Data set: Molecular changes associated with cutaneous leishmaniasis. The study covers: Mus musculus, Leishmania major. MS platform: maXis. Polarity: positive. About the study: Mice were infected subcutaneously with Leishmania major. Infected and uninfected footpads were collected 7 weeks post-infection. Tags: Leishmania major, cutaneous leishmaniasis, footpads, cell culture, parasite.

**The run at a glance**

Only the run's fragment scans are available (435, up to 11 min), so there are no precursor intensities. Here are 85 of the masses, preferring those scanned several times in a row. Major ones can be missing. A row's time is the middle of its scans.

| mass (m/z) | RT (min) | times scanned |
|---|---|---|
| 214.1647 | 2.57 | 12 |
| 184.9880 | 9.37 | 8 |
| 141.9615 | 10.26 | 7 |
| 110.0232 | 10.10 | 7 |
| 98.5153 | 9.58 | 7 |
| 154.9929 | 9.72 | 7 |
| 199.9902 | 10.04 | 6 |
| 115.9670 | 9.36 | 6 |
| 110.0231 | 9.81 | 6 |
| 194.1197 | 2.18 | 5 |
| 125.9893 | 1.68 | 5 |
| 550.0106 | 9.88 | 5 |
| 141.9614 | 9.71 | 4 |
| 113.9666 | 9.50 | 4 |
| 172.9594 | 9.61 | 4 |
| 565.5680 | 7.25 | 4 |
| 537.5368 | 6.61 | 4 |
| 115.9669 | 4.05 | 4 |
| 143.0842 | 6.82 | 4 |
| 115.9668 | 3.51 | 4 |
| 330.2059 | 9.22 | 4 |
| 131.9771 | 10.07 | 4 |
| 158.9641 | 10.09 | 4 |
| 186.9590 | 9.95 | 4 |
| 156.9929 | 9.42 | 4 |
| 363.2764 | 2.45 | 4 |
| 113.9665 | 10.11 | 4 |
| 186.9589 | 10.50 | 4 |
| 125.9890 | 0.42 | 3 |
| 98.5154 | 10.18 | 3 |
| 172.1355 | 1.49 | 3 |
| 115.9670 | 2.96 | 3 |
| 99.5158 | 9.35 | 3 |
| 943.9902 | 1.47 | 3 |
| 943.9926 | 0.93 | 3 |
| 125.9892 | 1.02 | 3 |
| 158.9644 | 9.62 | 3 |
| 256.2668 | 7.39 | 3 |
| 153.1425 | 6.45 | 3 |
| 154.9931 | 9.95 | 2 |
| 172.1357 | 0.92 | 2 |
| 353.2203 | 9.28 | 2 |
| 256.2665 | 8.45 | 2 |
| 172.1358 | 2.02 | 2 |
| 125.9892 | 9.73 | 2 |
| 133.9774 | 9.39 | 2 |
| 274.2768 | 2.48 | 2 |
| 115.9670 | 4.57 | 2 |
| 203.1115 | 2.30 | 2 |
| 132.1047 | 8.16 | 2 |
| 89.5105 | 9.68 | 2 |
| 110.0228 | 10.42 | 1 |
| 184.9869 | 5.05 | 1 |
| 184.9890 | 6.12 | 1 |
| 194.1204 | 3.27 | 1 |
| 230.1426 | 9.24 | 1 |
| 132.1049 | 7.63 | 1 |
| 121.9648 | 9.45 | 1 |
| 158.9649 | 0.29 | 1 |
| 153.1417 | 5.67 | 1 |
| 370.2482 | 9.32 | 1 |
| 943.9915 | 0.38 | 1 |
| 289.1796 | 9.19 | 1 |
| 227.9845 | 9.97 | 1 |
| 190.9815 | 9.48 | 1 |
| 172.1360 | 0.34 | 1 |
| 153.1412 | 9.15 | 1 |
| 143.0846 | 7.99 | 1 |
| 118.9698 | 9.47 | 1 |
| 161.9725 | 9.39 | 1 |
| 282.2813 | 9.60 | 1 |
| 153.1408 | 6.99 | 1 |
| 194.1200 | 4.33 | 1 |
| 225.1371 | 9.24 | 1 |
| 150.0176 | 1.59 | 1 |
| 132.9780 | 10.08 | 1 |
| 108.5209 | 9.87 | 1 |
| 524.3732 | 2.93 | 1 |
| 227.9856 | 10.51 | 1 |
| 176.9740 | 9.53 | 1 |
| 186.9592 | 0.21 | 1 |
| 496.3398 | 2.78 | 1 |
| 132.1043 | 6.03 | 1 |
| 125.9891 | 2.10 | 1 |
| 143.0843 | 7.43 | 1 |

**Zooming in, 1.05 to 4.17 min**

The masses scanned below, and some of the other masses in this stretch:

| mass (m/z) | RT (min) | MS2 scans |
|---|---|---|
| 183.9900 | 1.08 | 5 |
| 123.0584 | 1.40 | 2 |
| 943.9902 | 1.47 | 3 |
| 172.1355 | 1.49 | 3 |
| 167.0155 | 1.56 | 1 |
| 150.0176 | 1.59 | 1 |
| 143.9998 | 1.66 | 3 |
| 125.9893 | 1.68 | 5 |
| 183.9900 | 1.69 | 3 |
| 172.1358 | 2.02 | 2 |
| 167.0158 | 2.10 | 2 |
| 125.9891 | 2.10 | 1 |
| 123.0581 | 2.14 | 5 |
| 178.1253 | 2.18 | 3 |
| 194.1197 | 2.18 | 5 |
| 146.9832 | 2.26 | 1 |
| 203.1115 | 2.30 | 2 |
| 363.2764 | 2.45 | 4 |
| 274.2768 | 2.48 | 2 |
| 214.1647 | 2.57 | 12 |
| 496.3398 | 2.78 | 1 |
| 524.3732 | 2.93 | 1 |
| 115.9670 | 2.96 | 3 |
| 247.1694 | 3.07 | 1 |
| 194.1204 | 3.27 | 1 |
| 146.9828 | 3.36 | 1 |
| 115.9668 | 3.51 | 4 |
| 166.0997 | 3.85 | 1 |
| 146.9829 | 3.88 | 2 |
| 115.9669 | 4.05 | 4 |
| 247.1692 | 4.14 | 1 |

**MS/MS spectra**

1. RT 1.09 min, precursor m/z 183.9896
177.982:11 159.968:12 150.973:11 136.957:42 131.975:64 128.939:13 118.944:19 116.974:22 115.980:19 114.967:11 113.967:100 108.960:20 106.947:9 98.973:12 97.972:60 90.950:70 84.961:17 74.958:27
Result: Reads as inorganic or metal-containing ion. (p = 0.80)

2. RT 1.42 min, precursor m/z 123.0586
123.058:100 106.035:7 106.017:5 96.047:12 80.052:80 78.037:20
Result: Neutral losses: HCN to 96.047, HNCO to 80.052, CH3NO to 78.037.

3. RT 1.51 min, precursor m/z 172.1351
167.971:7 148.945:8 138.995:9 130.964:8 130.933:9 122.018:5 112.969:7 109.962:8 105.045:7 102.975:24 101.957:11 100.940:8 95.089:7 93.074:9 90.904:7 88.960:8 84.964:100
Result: Reads as inorganic or metal-containing ion. This scan alone may not settle the call. (p = 0.78)

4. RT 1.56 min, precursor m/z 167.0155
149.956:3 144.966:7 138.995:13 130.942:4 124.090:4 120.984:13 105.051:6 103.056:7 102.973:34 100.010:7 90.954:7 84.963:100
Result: Reads as inorganic or metal-containing ion. (p = 0.80)

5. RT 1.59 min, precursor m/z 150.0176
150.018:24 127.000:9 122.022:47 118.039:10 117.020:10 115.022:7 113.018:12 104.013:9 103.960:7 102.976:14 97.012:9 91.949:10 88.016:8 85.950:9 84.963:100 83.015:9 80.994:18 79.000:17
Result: Reads as inorganic or metal-containing ion. This scan alone may not settle the call. (p = 0.63)

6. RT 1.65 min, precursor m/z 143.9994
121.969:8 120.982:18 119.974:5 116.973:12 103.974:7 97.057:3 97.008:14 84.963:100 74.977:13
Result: Reads as inorganic or metal-containing ion. (p = 0.80)

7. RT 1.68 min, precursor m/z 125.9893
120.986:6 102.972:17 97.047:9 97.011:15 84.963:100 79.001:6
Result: Reads as inorganic or metal-containing ion. (p = 0.80)

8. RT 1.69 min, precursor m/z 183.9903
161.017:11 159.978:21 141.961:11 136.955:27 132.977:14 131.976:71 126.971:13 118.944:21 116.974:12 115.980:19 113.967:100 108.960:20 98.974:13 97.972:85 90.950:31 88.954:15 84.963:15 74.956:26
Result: Reads as inorganic or metal-containing ion. (p = 0.80)

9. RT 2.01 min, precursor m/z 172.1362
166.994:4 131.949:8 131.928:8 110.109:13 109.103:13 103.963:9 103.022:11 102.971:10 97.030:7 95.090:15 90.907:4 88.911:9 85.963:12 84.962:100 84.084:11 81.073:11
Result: Reads as inorganic or metal-containing ion. This scan alone may not settle the call. (p = 0.78)

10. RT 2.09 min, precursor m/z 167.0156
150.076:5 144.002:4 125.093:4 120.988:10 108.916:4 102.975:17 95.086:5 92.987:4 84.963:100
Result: Reads as inorganic or metal-containing ion. (p = 0.80)

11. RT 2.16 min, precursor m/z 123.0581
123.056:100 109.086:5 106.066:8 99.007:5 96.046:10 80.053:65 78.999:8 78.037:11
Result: Neutral losses: HNCO to 80.053, CH3NO to 78.037.

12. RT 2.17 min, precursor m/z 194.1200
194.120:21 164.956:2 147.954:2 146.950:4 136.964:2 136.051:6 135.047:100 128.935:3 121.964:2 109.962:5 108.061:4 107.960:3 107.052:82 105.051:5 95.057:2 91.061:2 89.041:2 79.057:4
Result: Best ion formula, uncertain: C11H16NO2+. This scan alone may not settle the call. Some main peaks are unassigned, so the spectrum may be mixed.

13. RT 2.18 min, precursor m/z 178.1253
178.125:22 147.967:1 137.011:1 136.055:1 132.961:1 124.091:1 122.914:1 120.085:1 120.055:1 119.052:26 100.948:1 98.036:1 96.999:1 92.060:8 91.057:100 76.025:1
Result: Neutral losses: C3H9N to 119.052. Candidate ion formulas, none certain: C8H20NOS+ 0.48.

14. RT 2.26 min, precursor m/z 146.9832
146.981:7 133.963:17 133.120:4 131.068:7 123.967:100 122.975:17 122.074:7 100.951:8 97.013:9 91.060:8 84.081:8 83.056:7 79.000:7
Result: Reads as inorganic or metal-containing ion. This scan alone may not settle the call. (p = 0.56)

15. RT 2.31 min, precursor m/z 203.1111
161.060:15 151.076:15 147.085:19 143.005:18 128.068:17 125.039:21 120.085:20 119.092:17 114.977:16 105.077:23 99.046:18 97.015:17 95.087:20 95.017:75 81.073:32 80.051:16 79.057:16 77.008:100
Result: Unknown.

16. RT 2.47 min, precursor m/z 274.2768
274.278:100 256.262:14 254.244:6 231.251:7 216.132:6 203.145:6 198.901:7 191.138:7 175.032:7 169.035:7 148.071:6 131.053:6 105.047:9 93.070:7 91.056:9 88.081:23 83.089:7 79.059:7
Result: Best ion formula, uncertain: C16H36NO2+. This scan alone may not settle the call.

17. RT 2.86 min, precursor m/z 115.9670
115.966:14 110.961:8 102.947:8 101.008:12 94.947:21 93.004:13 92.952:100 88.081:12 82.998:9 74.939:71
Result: Reads as inorganic or metal-containing ion. (p = 0.80)

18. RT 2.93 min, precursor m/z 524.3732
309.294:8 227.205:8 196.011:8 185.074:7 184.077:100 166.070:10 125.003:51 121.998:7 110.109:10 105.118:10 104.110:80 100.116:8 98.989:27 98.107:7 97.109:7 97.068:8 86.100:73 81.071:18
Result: The ion is C26H55NO7P+. This scan alone may not settle the call. (p = 0.97).
Peaks: 184.077: C12H10NO+ | 81.071: C6H9+

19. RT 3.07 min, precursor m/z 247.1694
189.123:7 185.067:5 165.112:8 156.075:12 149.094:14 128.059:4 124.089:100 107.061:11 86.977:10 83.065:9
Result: Best ion formula, uncertain: C16H23O2+. (p = 0.68)

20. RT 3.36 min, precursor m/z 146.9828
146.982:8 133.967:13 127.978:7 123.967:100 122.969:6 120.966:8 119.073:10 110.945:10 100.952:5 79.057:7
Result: Reads as inorganic or metal-containing ion. (p = 0.80)

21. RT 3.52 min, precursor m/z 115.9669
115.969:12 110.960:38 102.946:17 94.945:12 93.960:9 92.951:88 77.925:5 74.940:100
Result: Reads as inorganic or metal-containing ion. (p = 0.80)

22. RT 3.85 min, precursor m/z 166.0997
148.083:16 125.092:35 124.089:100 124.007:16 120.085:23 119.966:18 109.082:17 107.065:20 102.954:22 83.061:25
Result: Best ion formula, uncertain: C8H12N3O+. This scan alone may not settle the call. Some main peaks are unassigned, so the spectrum may be mixed.

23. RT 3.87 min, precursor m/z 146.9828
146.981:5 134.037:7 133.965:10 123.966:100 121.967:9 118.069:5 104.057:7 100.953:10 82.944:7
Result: Reads as inorganic or metal-containing ion. (p = 0.80)

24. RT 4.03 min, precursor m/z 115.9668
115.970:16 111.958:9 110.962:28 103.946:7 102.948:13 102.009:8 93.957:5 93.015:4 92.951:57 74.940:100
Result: Reads as inorganic or metal-containing ion. (p = 0.80)

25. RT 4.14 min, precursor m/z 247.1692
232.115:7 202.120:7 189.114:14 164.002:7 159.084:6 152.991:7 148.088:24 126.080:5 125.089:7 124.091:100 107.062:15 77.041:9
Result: The ion is C12H19N6+. This scan alone may not settle the call. Some main peaks are unassigned, so the spectrum may be mixed.

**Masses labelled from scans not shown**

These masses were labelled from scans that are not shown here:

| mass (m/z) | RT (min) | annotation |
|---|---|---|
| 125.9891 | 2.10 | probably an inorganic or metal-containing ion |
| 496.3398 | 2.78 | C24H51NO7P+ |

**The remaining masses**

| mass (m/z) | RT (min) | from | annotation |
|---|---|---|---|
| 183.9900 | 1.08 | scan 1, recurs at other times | probably an inorganic or metal-containing ion (perhaps background, or a peak's tail) |
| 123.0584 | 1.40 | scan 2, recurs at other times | unlabelled (perhaps background, or a peak's tail) |
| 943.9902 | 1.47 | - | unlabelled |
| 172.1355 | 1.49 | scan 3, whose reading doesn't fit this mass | unlabelled |
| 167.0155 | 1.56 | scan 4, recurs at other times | probably an inorganic or metal-containing ion (perhaps background, or a peak's tail) |
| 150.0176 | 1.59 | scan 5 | probably an inorganic or metal-containing ion |
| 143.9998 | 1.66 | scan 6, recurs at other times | probably an inorganic or metal-containing ion (perhaps background, or a peak's tail) |
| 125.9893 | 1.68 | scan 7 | probably an inorganic or metal-containing ion |
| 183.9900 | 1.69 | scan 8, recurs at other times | probably an inorganic or metal-containing ion (perhaps background, or a peak's tail) |
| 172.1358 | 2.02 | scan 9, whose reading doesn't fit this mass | unlabelled |
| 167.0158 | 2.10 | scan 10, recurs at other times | probably an inorganic or metal-containing ion (perhaps background, or a peak's tail) |
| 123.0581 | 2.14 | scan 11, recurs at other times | unlabelled (perhaps background, or a peak's tail) |
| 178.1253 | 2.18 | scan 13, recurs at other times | unlabelled (perhaps background, or a peak's tail) |
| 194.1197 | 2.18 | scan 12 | tentatively C11H16NO2+ (the spectrum may be mixed) |
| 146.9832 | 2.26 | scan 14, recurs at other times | probably an inorganic or metal-containing ion (perhaps background, or a peak's tail) |
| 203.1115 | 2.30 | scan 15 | unlabelled |
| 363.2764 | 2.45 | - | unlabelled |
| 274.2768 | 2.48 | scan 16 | tentatively C16H36NO2+ |
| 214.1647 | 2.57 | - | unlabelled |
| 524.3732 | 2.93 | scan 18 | probably C26H55NO7P+ |
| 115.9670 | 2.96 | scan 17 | probably an inorganic or metal-containing ion |
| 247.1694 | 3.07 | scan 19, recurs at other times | tentatively C16H23O2+ (perhaps background, or a peak's tail) |
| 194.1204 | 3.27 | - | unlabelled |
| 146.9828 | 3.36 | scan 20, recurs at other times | probably an inorganic or metal-containing ion (perhaps background, or a peak's tail) |
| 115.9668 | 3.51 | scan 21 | probably an inorganic or metal-containing ion |
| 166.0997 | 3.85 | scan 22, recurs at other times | tentatively C8H12N3O+ (the spectrum may be mixed) (perhaps background, or a peak's tail) |
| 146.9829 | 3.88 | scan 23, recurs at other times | probably an inorganic or metal-containing ion (perhaps background, or a peak's tail) |
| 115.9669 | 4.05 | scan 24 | probably an inorganic or metal-containing ion |
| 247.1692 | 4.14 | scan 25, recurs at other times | probably C12H19N6+ (the spectrum may be mixed) (perhaps background, or a peak's tail) |